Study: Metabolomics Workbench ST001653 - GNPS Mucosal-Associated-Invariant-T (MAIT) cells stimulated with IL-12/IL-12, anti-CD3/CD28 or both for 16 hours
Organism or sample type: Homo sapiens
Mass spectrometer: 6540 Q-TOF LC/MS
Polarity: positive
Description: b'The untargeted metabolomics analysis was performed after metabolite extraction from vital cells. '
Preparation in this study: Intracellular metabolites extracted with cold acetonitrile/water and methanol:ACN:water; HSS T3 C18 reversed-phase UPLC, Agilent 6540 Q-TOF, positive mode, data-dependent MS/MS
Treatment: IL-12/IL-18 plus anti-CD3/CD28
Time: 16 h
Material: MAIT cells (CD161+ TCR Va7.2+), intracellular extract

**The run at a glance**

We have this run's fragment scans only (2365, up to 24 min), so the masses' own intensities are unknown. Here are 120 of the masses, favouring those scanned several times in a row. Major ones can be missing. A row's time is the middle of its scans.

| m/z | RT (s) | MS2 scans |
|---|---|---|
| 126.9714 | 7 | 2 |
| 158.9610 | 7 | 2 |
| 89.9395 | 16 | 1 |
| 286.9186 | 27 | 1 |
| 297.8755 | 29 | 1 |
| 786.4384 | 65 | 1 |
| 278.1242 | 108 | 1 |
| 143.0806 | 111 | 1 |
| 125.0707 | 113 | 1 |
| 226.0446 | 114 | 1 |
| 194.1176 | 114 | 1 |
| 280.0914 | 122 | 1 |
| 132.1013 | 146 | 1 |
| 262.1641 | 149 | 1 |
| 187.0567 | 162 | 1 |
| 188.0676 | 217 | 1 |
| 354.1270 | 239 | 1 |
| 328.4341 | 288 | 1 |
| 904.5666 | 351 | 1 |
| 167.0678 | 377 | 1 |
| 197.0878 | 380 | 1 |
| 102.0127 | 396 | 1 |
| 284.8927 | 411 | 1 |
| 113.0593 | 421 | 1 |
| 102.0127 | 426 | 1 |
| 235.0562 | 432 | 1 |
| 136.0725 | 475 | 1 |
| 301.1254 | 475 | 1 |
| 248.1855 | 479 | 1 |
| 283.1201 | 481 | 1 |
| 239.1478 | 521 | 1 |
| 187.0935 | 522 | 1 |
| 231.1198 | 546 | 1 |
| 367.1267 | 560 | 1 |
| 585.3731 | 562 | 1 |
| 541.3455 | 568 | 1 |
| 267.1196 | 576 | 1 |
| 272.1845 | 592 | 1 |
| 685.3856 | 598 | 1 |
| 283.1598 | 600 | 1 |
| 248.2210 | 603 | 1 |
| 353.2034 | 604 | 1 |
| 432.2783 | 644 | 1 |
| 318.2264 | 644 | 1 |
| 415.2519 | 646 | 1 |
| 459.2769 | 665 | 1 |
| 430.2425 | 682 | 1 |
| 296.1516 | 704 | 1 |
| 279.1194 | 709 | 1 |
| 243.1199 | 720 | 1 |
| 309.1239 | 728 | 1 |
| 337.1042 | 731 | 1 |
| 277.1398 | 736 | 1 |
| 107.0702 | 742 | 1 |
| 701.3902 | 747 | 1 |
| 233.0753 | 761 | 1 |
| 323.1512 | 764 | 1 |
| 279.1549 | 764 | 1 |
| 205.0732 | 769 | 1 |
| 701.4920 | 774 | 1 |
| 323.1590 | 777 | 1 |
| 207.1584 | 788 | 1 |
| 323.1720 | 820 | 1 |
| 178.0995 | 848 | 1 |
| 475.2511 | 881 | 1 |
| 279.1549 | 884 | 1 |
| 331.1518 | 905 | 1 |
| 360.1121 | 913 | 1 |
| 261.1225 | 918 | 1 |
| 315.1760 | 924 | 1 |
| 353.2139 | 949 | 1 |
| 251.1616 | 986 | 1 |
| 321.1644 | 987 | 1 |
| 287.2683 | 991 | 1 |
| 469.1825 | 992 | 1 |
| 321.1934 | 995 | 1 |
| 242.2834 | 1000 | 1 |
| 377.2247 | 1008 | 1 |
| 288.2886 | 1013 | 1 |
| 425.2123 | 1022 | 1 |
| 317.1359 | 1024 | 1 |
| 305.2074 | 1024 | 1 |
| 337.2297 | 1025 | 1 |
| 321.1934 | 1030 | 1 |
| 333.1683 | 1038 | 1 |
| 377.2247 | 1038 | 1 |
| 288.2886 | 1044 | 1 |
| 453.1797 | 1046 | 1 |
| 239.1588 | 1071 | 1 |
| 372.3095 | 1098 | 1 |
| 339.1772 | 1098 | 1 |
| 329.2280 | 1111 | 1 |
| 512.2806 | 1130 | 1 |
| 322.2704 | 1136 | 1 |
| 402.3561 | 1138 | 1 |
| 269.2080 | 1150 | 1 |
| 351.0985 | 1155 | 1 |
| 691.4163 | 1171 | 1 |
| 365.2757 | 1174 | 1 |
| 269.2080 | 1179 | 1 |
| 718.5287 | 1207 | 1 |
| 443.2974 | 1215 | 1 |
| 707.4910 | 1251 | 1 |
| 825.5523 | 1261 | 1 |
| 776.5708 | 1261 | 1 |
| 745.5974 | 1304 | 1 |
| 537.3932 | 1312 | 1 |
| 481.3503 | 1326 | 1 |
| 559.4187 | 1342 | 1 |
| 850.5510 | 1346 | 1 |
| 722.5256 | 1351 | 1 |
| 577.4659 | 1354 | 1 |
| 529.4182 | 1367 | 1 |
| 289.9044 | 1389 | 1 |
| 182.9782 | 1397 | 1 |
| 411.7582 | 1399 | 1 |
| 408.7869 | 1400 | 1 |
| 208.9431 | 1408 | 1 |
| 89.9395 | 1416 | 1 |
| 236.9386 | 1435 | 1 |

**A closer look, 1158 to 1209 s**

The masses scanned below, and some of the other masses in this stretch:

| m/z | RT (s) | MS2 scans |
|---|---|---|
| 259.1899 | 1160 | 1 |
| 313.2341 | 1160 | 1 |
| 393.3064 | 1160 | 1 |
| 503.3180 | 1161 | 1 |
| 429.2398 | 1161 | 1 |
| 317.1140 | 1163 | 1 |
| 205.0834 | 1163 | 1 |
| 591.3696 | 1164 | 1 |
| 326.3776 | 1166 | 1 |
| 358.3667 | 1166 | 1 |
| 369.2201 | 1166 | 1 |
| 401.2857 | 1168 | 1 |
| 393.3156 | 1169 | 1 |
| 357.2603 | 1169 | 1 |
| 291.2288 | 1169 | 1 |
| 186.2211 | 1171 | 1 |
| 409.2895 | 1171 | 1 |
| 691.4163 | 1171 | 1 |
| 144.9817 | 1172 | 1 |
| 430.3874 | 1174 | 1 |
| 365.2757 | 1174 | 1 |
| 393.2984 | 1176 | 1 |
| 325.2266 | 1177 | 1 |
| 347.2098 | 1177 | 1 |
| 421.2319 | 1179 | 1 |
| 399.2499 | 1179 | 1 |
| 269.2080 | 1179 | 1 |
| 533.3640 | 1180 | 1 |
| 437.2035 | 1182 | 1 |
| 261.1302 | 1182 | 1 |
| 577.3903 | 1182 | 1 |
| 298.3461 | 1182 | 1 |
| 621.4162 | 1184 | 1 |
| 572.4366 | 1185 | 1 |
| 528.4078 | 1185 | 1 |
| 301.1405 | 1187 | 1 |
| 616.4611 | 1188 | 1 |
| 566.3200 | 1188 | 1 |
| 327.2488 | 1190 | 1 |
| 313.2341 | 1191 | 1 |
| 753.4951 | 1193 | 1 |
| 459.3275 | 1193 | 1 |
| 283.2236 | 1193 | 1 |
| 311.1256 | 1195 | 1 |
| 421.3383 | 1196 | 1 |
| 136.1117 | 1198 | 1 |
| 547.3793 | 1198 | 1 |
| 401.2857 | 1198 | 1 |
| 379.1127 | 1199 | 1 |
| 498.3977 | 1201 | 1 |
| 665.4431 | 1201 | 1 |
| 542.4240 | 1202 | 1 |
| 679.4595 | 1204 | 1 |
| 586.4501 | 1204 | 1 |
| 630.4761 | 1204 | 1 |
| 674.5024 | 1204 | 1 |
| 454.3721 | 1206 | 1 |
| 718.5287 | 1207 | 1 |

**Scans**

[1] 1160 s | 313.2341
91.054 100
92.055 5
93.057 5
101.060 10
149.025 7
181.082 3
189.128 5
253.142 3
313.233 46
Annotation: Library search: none. No formula scored well.

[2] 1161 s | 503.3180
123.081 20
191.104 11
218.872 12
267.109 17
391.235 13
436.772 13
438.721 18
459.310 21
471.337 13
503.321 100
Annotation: Tentative composition C24H48NaO9+. This ion alone may not settle the call.

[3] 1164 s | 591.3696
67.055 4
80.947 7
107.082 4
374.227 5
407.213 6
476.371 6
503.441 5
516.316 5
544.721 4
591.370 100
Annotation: Tentative composition C28H56NaO11+. This ion alone may not settle the call.

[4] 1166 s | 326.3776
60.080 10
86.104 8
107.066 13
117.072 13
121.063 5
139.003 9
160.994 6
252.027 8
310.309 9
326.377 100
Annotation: Tentative composition C22H48N+.

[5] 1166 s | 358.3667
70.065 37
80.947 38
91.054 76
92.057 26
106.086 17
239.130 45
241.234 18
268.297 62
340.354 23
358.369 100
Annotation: Tentative composition C22H48NO2+. A better scan would help confirm this.

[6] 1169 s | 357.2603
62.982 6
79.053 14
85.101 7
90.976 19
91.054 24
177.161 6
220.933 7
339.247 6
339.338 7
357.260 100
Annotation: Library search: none. No formula scored well.

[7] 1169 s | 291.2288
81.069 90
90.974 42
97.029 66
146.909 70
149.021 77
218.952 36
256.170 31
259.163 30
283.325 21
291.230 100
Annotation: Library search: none. No formula scored well.

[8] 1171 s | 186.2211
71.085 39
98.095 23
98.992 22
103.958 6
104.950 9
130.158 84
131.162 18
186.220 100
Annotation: Tentative composition C12H28N+.

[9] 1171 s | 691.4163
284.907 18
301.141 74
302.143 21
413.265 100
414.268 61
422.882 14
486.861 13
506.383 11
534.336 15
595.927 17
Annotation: C40H60NaO8+; most likely C40H60O8 as [M+Na]+. No structure assigned. A better scan would help confirm this. Estimated probability 0.76.
Peak assignments:
534.336 C34H46O5+•
413.265 C24H38NaO4+
301.141 C16H22NaO4+

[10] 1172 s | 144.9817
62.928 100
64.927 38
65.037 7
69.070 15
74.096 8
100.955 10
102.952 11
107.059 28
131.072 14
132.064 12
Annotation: Likely inorganic or metal-containing ion. A better scan would help confirm this. Estimated probability 0.73.

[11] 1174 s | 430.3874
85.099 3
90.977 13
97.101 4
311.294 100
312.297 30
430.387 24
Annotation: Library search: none. Formula candidates: C25H52NO4+, score 0.11.

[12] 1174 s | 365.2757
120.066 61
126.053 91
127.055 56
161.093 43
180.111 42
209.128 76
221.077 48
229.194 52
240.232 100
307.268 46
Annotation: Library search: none. No formula scored well.

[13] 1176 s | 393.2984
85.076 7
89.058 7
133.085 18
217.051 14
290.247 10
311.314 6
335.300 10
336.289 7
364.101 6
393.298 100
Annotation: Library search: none. No formula scored well.

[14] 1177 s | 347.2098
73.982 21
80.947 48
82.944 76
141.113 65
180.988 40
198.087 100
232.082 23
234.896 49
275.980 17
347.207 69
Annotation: Ion formula C21H28N2NaO+; adduct and structure open. This ion alone may not settle the call. Some main peaks are unassigned, so the spectrum may be mixed.

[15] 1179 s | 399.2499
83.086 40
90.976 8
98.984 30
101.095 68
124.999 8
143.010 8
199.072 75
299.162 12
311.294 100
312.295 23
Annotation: Ion formula C18H40O7P+; adduct and structure open. Estimated probability 0.99.
Peak assignments:
299.162 C12H28O6P+ (loss of C6H12O)
199.072 C6H16O5P+
143.010 C2H8O5P+
124.999 C2H6O4P+
101.095 C6H13O+
98.984 H4O4P+
83.086 C6H11+

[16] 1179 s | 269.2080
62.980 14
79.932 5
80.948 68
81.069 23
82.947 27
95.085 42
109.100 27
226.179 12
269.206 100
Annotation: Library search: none. No formula scored well.

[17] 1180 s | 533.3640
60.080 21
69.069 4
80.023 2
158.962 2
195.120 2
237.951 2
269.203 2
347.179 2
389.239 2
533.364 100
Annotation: Tentative composition C26H54NaO9+. This ion alone may not settle the call.

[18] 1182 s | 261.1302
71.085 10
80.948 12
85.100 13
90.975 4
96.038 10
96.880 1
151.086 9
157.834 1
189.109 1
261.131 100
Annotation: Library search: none. No formula scored well.

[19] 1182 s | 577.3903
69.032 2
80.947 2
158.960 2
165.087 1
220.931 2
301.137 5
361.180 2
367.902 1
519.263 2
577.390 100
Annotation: Tentative composition C28H58NaO10+. This ion alone may not settle the call.

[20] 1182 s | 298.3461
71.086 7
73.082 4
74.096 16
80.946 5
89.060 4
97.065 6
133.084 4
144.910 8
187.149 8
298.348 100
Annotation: Ion formula C20H44N+; adduct and structure open.

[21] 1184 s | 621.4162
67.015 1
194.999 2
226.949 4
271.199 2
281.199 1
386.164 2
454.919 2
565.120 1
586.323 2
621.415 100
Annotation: Tentative composition C30H62NaO11+. This ion alone may not settle the call.

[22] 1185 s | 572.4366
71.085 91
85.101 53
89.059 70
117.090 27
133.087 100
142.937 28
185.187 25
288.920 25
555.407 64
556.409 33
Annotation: C28H62NO10+; most likely C28H58O10 as [M+NH4]+. No structure assigned. Estimated probability 0.80. Likely class: Organooxygen compounds.
Chance of each structure for C28H58O10 [M+NH4]+:
CCCCCCCCCCOCCOCCOCCOCCOCCOCCOCCOCCOCCO (0.45)
other (0.55)
Peak assignments:
555.407 C28H59O10+ (loss of NH3)
133.087 C6H13O3+
117.090 C6H13O2+
89.059 C4H9O2+
85.101 C6H13+
71.085 C5H11+

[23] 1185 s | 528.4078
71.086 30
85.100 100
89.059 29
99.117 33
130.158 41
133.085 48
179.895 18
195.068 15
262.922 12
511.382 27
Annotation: Tentatively CCCCCCCCCCOCCOCCOCCOCCOCCOCCOCCOCCO or a related isomer (C26H54O9, [M+NH4]+). A better scan would help confirm this. Estimated probability 0.62.
Peak assignments:
511.382 C26H55O9+ (loss of NH3)
133.085 C6H13O3+
99.117 C7H15+
89.059 C4H9O2+
85.100 C6H13+
71.086 C5H11+

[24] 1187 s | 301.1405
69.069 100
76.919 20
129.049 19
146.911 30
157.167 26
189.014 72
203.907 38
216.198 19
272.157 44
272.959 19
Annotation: Tentative composition C16H22NaO4+. A better scan would help confirm this.

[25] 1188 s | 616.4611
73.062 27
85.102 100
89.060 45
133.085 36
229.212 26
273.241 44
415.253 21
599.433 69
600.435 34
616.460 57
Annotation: Tentative composition C30H66NO11+.

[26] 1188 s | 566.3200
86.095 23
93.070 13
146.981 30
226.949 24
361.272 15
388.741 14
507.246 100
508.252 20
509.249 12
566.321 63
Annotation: Tentatively the lipid LPC 20:4 (C28H50NO7P, [M+Na]+). Estimated probability 0.57.
Peak assignments:
566.321 C28H50NNaO7P+ (precursor)
507.246 C25H41NaO7P+ (loss of C3H9N)
93.070 C7H9+

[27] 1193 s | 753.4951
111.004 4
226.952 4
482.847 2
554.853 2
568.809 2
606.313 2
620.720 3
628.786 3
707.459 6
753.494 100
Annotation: Tentative composition C36H74NaO14+. This ion alone may not settle the call.

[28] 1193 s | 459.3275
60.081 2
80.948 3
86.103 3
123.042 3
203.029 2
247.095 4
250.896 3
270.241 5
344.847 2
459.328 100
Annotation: Tentative composition C23H48NaO7+. This ion alone may not settle the call.

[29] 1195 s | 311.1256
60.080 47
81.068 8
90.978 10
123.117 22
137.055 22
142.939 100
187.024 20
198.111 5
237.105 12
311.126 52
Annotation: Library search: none. No formula scored well.

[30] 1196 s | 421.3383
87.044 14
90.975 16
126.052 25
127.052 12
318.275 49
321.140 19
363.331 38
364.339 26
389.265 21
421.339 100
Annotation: Tentative composition C23H46N2NaO3+. A better scan would help confirm this.

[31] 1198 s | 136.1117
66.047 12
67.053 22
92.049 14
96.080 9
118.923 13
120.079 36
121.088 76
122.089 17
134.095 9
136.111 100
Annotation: Ion formula C9H14N+; adduct and structure open. A better scan would help confirm this. Estimated probability 0.98.
Peak assignments:
136.111 C9H14N+ (precursor)
121.088 C8H11N+•
96.080 C6H10N+ (loss of C3H4)
92.049 C6H6N+ (loss of C3H8)
67.053 C5H7+ (loss of C4H7N)

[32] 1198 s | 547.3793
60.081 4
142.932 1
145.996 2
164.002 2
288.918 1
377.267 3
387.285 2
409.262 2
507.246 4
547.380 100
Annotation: Tentative composition C27H56NaO9+. This ion alone may not settle the call.

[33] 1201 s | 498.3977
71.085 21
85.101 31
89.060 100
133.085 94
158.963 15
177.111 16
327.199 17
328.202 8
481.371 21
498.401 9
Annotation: Tentatively CCCCCCCCCCCOCCOCCOCCOCCOCCOCCOCCO or a related isomer (C25H52O8, [M+NH4]+). Estimated probability 0.52. Likely class: Organooxygen compounds.
Peak assignments:
498.401 C25H56NO8+ (precursor)
481.371 C25H53O8+ (loss of NH3)
177.111 C8H17O4+
133.085 C6H13O3+
89.060 C4H9O2+
85.101 C6H13+
71.085 C5H11+

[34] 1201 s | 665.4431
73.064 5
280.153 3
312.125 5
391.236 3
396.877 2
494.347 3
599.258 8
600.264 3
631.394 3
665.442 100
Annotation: Tentative composition C32H66NaO12+. This ion alone may not settle the call.

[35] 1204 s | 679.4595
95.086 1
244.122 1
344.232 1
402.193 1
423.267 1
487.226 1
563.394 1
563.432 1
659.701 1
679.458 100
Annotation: Ion formula C33H68NaO12+; adduct and structure open. This ion alone may not settle the call.

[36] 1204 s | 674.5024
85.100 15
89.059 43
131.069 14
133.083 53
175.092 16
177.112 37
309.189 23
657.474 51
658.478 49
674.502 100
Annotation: Tentative composition C33H72NO12+.

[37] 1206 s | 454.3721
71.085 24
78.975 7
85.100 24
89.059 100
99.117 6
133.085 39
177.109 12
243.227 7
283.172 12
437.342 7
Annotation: Tentative composition C23H52NO7+. A better scan would help confirm this. Estimated probability 0.64.
Chance of each structure for C23H48O7 [M+NH4]+:
CCCCCCCCCCCOCCOCCOCCOCCOCCOCCO (0.20)
CCCCCCCCCCCCOCC(O)COCCOCCOCCOCCO (0.04)
other (0.76)
Peak assignments:
99.117 C7H15+
89.059 C4H9O2+
85.100 C6H13+
71.085 C5H11+

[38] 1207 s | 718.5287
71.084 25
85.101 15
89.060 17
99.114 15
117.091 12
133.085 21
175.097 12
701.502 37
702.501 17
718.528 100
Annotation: Tentative composition C35H76NO13+. Estimated probability 0.74.
Peak assignments:
718.528 C35H76NO13+ (precursor)
702.501 C34H72NO13+ (loss of CH4)
701.502 C35H73O13+ (loss of NH3)
175.097 C8H15O4+
133.085 C6H13O3+
117.091 C6H13O2+
89.060 C4H9O2+
85.101 C6H13+
71.084 C5H11+

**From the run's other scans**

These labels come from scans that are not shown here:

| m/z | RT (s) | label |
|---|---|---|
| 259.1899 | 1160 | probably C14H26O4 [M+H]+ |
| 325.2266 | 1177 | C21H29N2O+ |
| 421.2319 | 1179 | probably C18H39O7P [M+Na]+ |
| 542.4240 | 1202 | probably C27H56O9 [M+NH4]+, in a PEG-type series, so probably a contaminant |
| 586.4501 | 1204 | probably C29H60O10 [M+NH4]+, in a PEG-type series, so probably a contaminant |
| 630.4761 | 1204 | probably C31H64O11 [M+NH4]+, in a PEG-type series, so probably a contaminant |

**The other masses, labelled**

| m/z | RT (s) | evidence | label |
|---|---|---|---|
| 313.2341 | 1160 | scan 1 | unassigned |
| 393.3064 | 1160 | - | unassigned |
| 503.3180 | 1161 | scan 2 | tentatively C24H48NaO9+ |
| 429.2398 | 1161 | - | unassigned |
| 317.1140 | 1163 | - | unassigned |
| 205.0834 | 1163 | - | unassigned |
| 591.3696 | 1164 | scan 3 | tentatively C28H56NaO11+ |
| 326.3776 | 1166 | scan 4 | tentatively C22H48N+ |
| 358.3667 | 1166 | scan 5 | tentatively C22H48NO2+ |
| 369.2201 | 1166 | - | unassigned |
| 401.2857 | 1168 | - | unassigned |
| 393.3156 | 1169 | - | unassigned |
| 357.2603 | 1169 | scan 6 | unassigned |
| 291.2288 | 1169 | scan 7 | unassigned |
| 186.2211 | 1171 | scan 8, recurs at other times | tentatively C12H28N+ (perhaps background, or a peak's tail) |
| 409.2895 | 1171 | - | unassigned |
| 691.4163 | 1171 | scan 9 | probably C40H60O8 [M+Na]+ |
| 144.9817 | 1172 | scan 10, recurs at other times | probably an inorganic or metal-containing ion (perhaps background, or a peak's tail) |
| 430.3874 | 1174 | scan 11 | unassigned |
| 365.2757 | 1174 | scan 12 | unassigned |
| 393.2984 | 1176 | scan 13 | unassigned |
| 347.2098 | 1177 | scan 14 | probably C21H28N2NaO+ (the spectrum may be mixed) |
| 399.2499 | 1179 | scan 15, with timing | probably [M+H]+ of the molecule that gives 421.2319 (C18H39O7P) |
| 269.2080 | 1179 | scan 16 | unassigned |
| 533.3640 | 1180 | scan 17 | tentatively C26H54NaO9+ |
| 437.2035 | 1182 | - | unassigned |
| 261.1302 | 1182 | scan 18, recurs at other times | unassigned (perhaps background, or a peak's tail) |
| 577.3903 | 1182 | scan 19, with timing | probably [M+Na]+ of the molecule that gives 572.4366 (C28H58O10) |
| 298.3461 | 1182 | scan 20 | probably C20H44N+ |
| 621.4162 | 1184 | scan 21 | tentatively C30H62NaO11+ |
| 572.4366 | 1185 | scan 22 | probably C28H58O10 [M+NH4]+ |
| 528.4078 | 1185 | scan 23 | tentatively CCCCCCCCCCOCCOCCOCCOCCOCCOCCOCCOCCO or an isomer, C26H54O9 [M+NH4]+, usually a lab contaminant |
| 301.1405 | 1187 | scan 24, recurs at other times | tentatively C16H22NaO4+ (perhaps background, or a peak's tail) |
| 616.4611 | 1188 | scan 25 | tentatively C30H66NO11+ |
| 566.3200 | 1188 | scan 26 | tentatively LPC 20:4, C28H50NO7P [M+Na]+ |
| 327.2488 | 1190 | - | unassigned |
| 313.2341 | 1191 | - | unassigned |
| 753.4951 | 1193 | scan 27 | tentatively C36H74NaO14+ |
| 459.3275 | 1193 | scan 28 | tentatively C23H48NaO7+ |
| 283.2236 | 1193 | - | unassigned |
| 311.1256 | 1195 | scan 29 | unassigned |
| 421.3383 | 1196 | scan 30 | tentatively C23H46N2NaO3+ |
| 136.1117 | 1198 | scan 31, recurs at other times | probably C9H14N+ (perhaps background, or a peak's tail) |
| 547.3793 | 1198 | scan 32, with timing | probably [M+Na]+ of the molecule that gives 542.4240 (C27H56O9), in a PEG-type series, so probably a contaminant |
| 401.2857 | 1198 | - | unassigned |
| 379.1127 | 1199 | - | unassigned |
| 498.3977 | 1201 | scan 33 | tentatively CCCCCCCCCCCOCCOCCOCCOCCOCCOCCOCCO or an isomer, C25H52O8 [M+NH4]+, usually a lab contaminant |
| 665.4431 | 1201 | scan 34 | tentatively C32H66NaO12+ |
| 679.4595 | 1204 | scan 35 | probably C33H68NaO12+ |
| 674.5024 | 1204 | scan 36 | tentatively C33H72NO12+, in a PEG-type series, so probably a contaminant |
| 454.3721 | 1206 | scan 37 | tentatively C23H52NO7+, in a PEG-type series, so probably a contaminant |
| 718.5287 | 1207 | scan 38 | tentatively C35H76NO13+, in a PEG-type series, so probably a contaminant |

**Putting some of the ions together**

- At 1179 s, 2 masses probably come from one molecule, C18H39O7P: 421.2319 [M+Na]+ and 399.2499 [M+H]+.
- At 1185 s, 2 masses probably come from one molecule, C28H58O10: 572.4366 [M+NH4]+ and 577.3903 [M+Na]+.
- At 1202 s, 2 masses probably come from one molecule, C27H56O9, in a PEG-type series, so probably a contaminant: 542.4240 [M+NH4]+ and 547.3793 [M+Na]+.